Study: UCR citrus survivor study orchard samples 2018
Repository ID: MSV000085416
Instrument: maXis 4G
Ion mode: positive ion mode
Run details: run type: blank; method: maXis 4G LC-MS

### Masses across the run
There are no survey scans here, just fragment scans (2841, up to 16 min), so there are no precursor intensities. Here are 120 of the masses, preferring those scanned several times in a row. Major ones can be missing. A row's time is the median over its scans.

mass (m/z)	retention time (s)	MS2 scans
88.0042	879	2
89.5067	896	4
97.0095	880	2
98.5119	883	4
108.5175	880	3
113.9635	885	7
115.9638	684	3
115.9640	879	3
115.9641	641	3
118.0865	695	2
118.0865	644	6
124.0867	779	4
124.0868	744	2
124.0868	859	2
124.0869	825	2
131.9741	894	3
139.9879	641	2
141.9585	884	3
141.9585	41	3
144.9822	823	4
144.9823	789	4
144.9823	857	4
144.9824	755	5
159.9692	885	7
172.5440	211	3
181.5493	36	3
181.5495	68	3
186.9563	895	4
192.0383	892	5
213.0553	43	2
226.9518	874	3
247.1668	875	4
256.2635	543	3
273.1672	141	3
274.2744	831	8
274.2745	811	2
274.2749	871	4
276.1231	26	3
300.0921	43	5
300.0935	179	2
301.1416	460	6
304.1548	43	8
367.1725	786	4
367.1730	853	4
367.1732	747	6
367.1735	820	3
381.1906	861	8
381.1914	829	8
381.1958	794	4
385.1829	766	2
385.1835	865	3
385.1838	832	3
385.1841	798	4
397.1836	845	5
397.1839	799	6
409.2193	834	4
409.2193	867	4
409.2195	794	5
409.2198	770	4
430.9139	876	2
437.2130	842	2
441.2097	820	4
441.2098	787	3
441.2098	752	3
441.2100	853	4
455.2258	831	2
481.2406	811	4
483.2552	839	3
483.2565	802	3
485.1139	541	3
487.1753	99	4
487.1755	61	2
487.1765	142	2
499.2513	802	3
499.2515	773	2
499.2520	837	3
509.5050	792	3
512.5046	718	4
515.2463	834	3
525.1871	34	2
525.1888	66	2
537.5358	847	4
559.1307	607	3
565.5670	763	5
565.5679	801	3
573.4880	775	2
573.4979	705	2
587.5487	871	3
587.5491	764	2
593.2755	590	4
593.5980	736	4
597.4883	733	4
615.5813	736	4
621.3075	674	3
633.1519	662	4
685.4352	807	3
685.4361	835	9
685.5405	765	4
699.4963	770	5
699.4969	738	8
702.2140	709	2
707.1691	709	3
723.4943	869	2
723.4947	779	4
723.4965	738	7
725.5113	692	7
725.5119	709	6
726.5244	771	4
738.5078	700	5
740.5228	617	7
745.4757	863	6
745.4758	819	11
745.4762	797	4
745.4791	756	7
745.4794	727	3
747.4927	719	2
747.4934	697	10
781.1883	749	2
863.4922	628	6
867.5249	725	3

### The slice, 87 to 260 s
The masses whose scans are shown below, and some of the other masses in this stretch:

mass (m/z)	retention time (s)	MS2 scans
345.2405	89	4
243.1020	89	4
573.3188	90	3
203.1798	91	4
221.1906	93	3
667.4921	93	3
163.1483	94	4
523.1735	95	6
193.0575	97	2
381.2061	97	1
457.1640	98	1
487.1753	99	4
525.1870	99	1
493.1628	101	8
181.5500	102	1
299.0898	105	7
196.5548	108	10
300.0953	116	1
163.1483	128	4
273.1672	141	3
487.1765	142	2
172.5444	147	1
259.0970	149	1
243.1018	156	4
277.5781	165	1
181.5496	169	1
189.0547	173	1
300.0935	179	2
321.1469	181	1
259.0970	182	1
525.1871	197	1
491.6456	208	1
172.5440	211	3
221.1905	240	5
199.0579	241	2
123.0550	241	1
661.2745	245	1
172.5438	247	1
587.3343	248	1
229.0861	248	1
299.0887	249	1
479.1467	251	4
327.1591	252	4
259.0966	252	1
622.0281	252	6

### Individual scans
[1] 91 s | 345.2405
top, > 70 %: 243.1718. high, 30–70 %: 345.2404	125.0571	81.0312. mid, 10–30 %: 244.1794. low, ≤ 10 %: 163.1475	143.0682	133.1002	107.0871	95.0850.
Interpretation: Likely formula C20H34O3 ([M+Na]+, ion C20H34NaO3+).
Peak assignments: 81.0312 = C3H6NaO+; 95.0850 = C7H11+; 125.0571 = C5H10NaO2+; 133.1002 = C10H13+; 143.0682 = C5H12NaO3+; 163.1475 = C12H19+; 243.1718 = C15H24NaO+; 345.2404 = C20H34NaO3+ (precursor)
Chance of each structure for C20H34O3 [M+Na]+: 0.11 CC(C)CC(=O)OC1CC2(C)OC(C)(C)C1CC1C(C)CCC12; 0.05 CC1=CCC2(C)CCC(O)(C(C)C)C2C(OC(=O)CC(C)C)C1; 0.04 CCC(C)C(=O)OC(C)(C)C12CC3CC(C1)C(C(C)(C)O)(C3)C2; 0.80 not listed

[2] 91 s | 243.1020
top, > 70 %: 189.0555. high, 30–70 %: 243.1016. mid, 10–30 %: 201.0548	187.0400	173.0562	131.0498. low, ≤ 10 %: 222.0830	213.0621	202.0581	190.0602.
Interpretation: Composition C15H15O3+; not identified further. A better scan would help confirm this.
Peak assignments: 131.0498 = C9H7O+; 189.0555 = C11H9O3+ (C4H6 lost); 201.0548 = C12H9O3+ (C3H6 lost); 243.1016 = C15H15O3+ (precursor)
Chance of each structure: 0.26 Auraptenol, C=C(C)C(O)Cc1c(OC)ccc2ccc(=O)oc12 as [M+H-H2O]+; 0.05 Meranzin, COc1ccc2ccc(=O)oc2c1CC(O)C(C)(C)O as [M+H-2H2O]+; 0.03 Micromarin F, COc1ccc2ccc(=O)oc2c1CC=C(C)CO as [M+H-H2O]+; 0.66 not listed

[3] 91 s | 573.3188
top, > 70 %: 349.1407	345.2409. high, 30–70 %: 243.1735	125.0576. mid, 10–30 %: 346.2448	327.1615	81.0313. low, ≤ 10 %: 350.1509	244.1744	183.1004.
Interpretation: Best ion formula, uncertain: C34H46NaO6+.
Peak assignments: 81.0313 = C3H6NaO+; 125.0576 = C5H10NaO2+; 243.1735 = C17H23O+; 349.1407 = C20H22NaO4+

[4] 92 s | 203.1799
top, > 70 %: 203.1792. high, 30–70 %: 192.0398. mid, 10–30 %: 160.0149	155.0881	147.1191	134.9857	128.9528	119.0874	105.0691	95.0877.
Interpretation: Composition C15H23+; not identified further. A better scan would help confirm this. Much of the strong signal is not assigned to this ion.

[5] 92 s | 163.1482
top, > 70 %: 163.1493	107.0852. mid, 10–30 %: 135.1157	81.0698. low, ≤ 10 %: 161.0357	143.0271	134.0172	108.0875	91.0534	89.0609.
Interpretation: Composition C12H19+; not identified further. A better scan would help confirm this.
Peak assignments: 81.0698 = C6H9+ (C6H10 lost); 91.0534 = C7H7+ (C5H12 lost); 107.0852 = C8H11+ (C4H8 lost); 163.1493 = C12H19+ (precursor)

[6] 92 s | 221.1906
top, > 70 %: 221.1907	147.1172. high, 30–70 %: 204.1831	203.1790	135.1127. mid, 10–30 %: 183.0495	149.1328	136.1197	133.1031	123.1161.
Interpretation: Composition C15H25O+; not identified further.

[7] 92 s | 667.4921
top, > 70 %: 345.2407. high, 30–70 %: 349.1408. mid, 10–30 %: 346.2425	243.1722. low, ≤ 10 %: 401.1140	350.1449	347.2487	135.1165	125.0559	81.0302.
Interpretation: Best ion formula, uncertain: C40H68NaO6+.
Peak assignments: 81.0302 = C3H6NaO+; 243.1722 = C15H24NaO+

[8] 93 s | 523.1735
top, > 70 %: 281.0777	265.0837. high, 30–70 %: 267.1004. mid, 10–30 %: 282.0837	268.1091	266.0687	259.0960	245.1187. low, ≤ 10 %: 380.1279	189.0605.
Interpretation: Unknown.

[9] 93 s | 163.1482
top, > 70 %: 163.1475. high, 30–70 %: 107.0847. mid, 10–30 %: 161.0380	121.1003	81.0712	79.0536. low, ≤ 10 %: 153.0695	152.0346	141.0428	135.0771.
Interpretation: Composition C12H19+; not identified further. A better scan would help confirm this.
Peak assignments: 79.0536 = C6H7+ (C6H12 lost); 107.0847 = C8H11+ (C4H8 lost); 121.1003 = C9H13+ (C3H6 lost); 163.1475 = C12H19+ (precursor)

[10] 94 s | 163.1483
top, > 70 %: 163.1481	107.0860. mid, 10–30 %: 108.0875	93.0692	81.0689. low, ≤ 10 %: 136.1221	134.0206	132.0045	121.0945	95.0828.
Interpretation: Composition C12H19+; not identified further. A better scan would help confirm this.
Peak assignments: 81.0689 = C6H9+ (C6H10 lost); 93.0692 = C7H9+ (C5H10 lost); 107.0860 = C8H11+ (C4H8 lost); 163.1481 = C12H19+ (precursor)

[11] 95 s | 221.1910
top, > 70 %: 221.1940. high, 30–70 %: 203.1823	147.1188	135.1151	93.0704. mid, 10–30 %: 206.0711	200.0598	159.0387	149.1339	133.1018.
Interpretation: Small ions: 133.1018 C10H13+, 93.0704 C7H9+.

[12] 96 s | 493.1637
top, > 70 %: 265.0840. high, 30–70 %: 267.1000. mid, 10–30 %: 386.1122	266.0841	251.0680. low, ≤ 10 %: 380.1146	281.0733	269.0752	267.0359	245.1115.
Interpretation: Best ion formula, uncertain: C29H26NaO6+. A better scan would help confirm this.
Peak assignments: 251.0680 = C14H12NaO3+; 265.0840 = C15H14NaO3+; 386.1122 = C22H19NaO5+•

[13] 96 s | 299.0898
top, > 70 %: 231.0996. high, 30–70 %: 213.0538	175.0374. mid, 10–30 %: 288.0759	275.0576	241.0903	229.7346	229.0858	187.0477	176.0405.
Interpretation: Best ion formula, uncertain: C15H16NaO5+. A better scan would help confirm this. Much of the strong signal is not assigned to this ion.

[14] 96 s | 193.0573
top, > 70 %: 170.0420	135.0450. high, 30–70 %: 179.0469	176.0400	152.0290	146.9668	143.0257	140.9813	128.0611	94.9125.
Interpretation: Unassigned.

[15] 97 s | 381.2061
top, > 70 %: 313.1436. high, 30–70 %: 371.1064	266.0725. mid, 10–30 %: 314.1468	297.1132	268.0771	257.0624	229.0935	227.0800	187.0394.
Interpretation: Best ion formula, uncertain: C24H29O4+. Much of the strong signal is not assigned to this ion.

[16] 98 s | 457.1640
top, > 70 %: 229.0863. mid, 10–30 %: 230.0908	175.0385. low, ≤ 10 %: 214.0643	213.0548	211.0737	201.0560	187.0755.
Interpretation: Composition C28H25O6+; not identified further. This ion alone may not settle the call.
Peak assignments: 175.0385 = C10H7O3+; 229.0863 = C14H13O3+

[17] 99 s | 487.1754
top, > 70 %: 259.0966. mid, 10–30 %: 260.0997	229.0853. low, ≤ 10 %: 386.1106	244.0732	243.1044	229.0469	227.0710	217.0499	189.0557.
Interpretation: Best ion formula, uncertain: C29H27O7+. This spectrum alone may not be enough to confirm it.
Peak assignments: 229.0853 = C14H13O3+; 259.0966 = C15H15O4+

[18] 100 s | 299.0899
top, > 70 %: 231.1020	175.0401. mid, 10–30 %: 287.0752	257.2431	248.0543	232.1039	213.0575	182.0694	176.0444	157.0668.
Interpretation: Best ion formula, uncertain: C15H16NaO5+. A better scan would help confirm this.

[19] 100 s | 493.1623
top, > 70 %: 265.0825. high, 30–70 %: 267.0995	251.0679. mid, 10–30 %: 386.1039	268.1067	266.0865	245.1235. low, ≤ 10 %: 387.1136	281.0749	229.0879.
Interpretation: Best ion formula, uncertain: C29H26NaO6+.
Peak assignments: 251.0679 = C14H12NaO3+; 265.0825 = C15H14NaO3+; 267.0995 = C15H16NaO3+; 268.1067 = C15H17NaO3+•

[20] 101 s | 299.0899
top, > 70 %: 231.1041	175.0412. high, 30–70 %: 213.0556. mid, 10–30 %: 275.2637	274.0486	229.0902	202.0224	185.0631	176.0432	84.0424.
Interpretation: Best ion formula, uncertain: C15H16NaO5+. A better scan would help confirm this. Much of the strong signal is not assigned to this ion.

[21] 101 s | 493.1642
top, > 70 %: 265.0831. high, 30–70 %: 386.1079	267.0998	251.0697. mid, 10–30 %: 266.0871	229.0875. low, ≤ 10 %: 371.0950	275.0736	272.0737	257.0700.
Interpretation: Likely formula C29H26O6 ([M+Na]+, ion C29H26NaO6+). A better scan would help confirm this.
Peak assignments: 251.0697 = C16H11O3+; 265.0831 = C15H14NaO3+; 267.0998 = C15H16NaO3+

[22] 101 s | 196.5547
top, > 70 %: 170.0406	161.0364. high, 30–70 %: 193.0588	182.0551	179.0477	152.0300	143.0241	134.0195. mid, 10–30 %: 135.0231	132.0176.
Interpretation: Not annotated.

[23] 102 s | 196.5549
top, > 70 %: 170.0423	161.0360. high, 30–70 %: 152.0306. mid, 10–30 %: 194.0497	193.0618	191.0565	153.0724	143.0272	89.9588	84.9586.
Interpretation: No annotation.

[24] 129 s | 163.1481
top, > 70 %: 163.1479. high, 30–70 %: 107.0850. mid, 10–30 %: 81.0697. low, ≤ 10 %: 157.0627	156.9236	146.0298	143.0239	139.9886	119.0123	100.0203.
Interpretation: Composition C12H19+; not identified further.
Peak assignments: 81.0697 = C6H9+ (C6H10 lost); 107.0850 = C8H11+ (C4H8 lost); 163.1479 = C12H19+ (precursor)

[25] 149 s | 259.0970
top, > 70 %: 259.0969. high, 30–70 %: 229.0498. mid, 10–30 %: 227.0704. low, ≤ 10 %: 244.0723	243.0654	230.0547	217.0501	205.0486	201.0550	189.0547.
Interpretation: Composition C15H15O4+; not identified further. Class: Coumarins and derivatives.
Peak assignments: 189.0547 = C11H9O3+ (C4H6O lost); 201.0550 = C12H9O3+ (C3H6O lost); 205.0486 = C11H9O4+ (C4H6 lost); 217.0501 = C12H9O4+ (C3H6 lost); 227.0704 = C14H11O3+ (CH4O lost); 229.0498 = C13H9O4+ (C2H6 lost); 243.0654 = C14H11O4+ (CH4 lost); 244.0723 = C14H12O4+•; 259.0969 = C15H15O4+ (precursor)

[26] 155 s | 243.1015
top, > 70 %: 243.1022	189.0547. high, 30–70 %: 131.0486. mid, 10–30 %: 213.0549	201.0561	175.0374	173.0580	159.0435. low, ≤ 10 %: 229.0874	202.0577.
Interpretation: Composition C15H15O3+; not identified further. Class: Coumarins and derivatives.
Peak assignments: 131.0486 = C9H7O+; 159.0435 = C10H7O2+ (C5H8O lost); 189.0547 = C11H9O3+ (C4H6 lost); 213.0549 = C13H9O3+ (C2H6 lost); 243.1022 = C15H15O3+ (precursor)

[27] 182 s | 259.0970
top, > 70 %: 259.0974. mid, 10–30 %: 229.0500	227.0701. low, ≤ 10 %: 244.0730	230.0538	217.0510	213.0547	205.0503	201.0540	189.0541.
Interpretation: Composition C15H15O4+; not identified further. Class: Coumarins and derivatives.
Peak assignments: 189.0541 = C11H9O3+ (C4H6O lost); 201.0540 = C12H9O3+ (C3H6O lost); 205.0503 = C11H9O4+ (C4H6 lost); 213.0547 = C13H9O3+ (C2H6O lost); 227.0701 = C14H11O3+ (CH4O lost); 229.0500 = C13H9O4+ (C2H6 lost); 244.0730 = C14H12O4+•; 259.0974 = C15H15O4+ (precursor)

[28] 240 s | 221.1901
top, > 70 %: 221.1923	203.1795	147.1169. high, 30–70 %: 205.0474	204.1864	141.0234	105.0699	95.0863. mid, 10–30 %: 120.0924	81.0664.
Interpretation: Precursor loses H2O to 203.1795. Formula candidates: C15H25O+ 0.87. If C15H25O+: assigned product ions: 203.1795 C15H23+, 147.1169 C11H15+, 105.0699 C8H9+, 95.0863 C7H11+.

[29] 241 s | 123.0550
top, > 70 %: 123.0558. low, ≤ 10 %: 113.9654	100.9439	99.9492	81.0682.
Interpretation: Best ion formula, uncertain: C6H7N2O+. A better scan would help confirm this.

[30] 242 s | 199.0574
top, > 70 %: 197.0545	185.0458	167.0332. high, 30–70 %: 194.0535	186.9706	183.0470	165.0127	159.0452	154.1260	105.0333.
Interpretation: Unassigned.

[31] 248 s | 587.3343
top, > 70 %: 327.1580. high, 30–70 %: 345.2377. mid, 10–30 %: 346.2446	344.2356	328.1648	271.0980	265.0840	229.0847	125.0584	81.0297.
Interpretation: Best ion formula, uncertain: C35H48NaO6+. A better scan would help confirm this.

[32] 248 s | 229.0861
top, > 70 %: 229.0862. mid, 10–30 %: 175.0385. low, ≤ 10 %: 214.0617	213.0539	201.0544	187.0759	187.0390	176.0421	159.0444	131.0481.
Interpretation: Composition C14H13O3+; not identified further. Class: Coumarins and derivatives.
Peak assignments: 131.0481 = C9H7O+ (C5H6O2 lost); 159.0444 = C10H7O2+ (C4H6O lost); 175.0385 = C10H7O3+ (C4H6 lost); 187.0390 = C11H7O3+ (C3H6 lost); 187.0759 = C12H11O2+ (C2H2O lost); 201.0544 = C12H9O3+ (C2H4 lost); 213.0539 = C13H9O3+ (CH4 lost); 214.0617 = C13H10O3+•; 229.0862 = C14H13O3+ (precursor)

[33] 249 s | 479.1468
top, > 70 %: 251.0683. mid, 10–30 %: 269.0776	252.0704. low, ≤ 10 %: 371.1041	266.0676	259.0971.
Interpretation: Composition C28H24NaO6+; not identified further. Class: Coumarins and derivatives.
Peak assignments: 251.0683 = C14H12NaO3+; 269.0776 = C14H14NaO4+; 371.1041 = C25H16NaO2+

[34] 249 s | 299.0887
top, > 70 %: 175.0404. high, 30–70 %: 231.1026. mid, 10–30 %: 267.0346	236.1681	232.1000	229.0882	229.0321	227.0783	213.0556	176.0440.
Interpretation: Best ion formula, uncertain: C15H16NaO5+. A better scan would help confirm this.

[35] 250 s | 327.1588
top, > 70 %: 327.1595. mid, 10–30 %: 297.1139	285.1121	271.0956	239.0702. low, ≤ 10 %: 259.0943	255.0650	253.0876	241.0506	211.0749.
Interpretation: Likely formula C20H22O4 ([M+H]+, ion C20H23O4+).
Peak assignments: 211.0749 = C14H11O2+; 239.0702 = C15H11O3+ (C5H12O lost); 241.0506 = C14H9O4+ (C6H14 lost); 255.0650 = C15H11O4+ (C5H12 lost); 271.0956 = C16H15O4+ (C4H8 lost); 285.1121 = C17H17O4+ (C3H6 lost); 327.1595 = C20H23O4+ (precursor)
Chance of each structure for C20H22O4 [M+H]+: 0.29 Dentatin, C=CC(C)(C)c1c2c(c(OC)c3ccc(=O)oc13)C=CC(C)(C)O2; 0.17 C=CC(C)(C)c1c(OC)c2c(c3ccc(=O)oc13)OC(C)(C)C=C2; 0.54 not listed

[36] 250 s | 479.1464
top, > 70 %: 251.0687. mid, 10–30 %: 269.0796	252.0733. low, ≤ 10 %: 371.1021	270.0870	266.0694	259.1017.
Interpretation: Composition C28H24NaO6+; not identified further. Class: Coumarins and derivatives.

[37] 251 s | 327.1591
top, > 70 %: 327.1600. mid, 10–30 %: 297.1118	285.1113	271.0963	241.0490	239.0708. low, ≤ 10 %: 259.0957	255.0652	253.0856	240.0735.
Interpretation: Likely formula C20H22O4 ([M+H]+, ion C20H23O4+).
Peak assignments: 239.0708 = C15H11O3+ (C5H12O lost); 241.0490 = C14H9O4+ (C6H14 lost); 253.0856 = C16H13O3+ (C4H10O lost); 255.0652 = C15H11O4+ (C5H12 lost); 259.0957 = C15H15O4+ (C5H8 lost); 271.0963 = C16H15O4+ (C4H8 lost); 285.1113 = C17H17O4+ (C3H6 lost); 297.1118 = C18H17O4+ (C2H6 lost); 327.1600 = C20H23O4+ (precursor)
Chance of each structure for C20H22O4 [M+H]+: 0.29 Dentatin, C=CC(C)(C)c1c2c(c(OC)c3ccc(=O)oc13)C=CC(C)(C)O2; 0.17 C=CC(C)(C)c1c(OC)c2c(c3ccc(=O)oc13)OC(C)(C)C=C2; 0.54 not listed

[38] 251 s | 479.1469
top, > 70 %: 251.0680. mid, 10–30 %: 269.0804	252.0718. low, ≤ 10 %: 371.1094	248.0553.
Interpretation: Composition C28H24NaO6+; not identified further. Class: Coumarins and derivatives.
Peak assignments: 251.0680 = C14H12NaO3+; 269.0804 = C16H13O4+

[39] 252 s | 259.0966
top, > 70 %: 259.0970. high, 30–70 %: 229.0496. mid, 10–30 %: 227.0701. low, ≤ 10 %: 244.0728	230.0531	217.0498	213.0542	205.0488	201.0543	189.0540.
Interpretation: Composition C15H15O4+; not identified further. Class: Coumarins and derivatives.
Peak assignments: 189.0540 = C11H9O3+ (C4H6O lost); 201.0543 = C12H9O3+ (C3H6O lost); 205.0488 = C11H9O4+ (C4H6 lost); 213.0542 = C13H9O3+ (C2H6O lost); 217.0498 = C12H9O4+ (C3H6 lost); 227.0701 = C14H11O3+ (CH4O lost); 229.0496 = C13H9O4+ (C2H6 lost); 244.0728 = C14H12O4+•; 259.0970 = C15H15O4+ (precursor)

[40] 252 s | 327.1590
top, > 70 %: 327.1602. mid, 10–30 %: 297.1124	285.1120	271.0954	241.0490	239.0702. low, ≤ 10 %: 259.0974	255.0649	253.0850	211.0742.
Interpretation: Likely formula C20H22O4 ([M+H]+, ion C20H23O4+).
Peak assignments: 211.0742 = C14H11O2+; 239.0702 = C15H11O3+ (C5H12O lost); 241.0490 = C14H9O4+ (C6H14 lost); 253.0850 = C16H13O3+ (C4H10O lost); 255.0649 = C15H11O4+ (C5H12 lost); 259.0974 = C15H15O4+ (C5H8 lost); 271.0954 = C16H15O4+ (C4H8 lost); 285.1120 = C17H17O4+ (C3H6 lost); 297.1124 = C18H17O4+ (C2H6 lost); 327.1602 = C20H23O4+ (precursor)
Chance of each structure for C20H22O4 [M+H]+: 0.29 Dentatin, C=CC(C)(C)c1c2c(c(OC)c3ccc(=O)oc13)C=CC(C)(C)O2; 0.17 C=CC(C)(C)c1c(OC)c2c(c3ccc(=O)oc13)OC(C)(C)C=C2; 0.54 not listed

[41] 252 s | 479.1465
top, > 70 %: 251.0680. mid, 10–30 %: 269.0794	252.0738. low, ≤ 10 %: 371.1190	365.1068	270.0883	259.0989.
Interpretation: Composition C28H24NaO6+; not identified further. Class: Coumarins and derivatives.
Peak assignments: 251.0680 = C14H12NaO3+

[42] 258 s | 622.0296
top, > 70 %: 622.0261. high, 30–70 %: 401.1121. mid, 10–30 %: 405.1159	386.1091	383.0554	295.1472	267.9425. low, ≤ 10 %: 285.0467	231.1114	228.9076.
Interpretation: Not annotated.

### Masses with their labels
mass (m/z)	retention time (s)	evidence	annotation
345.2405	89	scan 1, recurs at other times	probably C20H34O3 [M+Na]+ (perhaps background, or a peak's tail)
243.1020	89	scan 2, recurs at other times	probably C15H15O3+ (perhaps background, or a peak's tail)
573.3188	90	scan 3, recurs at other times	tentatively C34H46NaO6+ (perhaps background, or a peak's tail)
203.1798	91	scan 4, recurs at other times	probably C15H23+ (the spectrum may be mixed) (perhaps background, or a peak's tail)
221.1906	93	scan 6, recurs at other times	probably C15H25O+ (perhaps background, or a peak's tail)
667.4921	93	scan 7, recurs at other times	tentatively C40H68NaO6+ (perhaps background, or a peak's tail)
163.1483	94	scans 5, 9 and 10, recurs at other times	probably C12H19+ (perhaps background, or a peak's tail)
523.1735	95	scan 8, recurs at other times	not assigned (perhaps background, or a peak's tail)
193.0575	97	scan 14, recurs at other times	not assigned (perhaps background, or a peak's tail)
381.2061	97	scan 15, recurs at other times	tentatively C24H29O4+ (the spectrum may be mixed) (perhaps background, or a peak's tail)
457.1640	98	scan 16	probably C28H25O6+
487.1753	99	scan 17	tentatively C29H27O7+
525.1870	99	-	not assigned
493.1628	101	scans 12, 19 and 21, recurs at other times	probably C29H26O6 [M+Na]+ (perhaps background, or a peak's tail)
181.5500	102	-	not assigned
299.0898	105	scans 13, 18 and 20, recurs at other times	tentatively C15H16NaO5+ (the spectrum may be mixed) (perhaps background, or a peak's tail)
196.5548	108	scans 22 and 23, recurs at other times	not assigned (perhaps background, or a peak's tail)
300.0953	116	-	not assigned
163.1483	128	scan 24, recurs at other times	C12H19+ (perhaps background, or a peak's tail)
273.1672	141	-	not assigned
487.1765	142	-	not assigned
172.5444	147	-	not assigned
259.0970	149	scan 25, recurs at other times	C15H15O4+ (perhaps background, or a peak's tail)
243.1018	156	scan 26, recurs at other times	C15H15O3+ (perhaps background, or a peak's tail)
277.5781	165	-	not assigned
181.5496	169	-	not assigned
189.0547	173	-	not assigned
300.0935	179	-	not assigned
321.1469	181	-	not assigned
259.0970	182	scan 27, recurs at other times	C15H15O4+ (perhaps background, or a peak's tail)
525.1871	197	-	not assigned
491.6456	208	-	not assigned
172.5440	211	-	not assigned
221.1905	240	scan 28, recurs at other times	not assigned (perhaps background, or a peak's tail)
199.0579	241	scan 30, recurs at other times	not assigned (perhaps background, or a peak's tail)
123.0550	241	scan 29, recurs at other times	tentatively C6H7N2O+ (perhaps background, or a peak's tail)
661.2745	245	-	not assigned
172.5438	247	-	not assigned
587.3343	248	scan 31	tentatively C35H48NaO6+
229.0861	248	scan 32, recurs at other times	C14H13O3+ (perhaps background, or a peak's tail)
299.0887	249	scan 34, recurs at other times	tentatively C15H16NaO5+ (perhaps background, or a peak's tail)
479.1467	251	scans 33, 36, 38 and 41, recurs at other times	C28H24NaO6+ (perhaps background, or a peak's tail)
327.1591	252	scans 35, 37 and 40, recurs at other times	probably C20H22O4 [M+H]+ (perhaps background, or a peak's tail)
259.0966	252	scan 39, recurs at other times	C15H15O4+ (perhaps background, or a peak's tail)
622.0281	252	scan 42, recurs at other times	not assigned (perhaps background, or a peak's tail)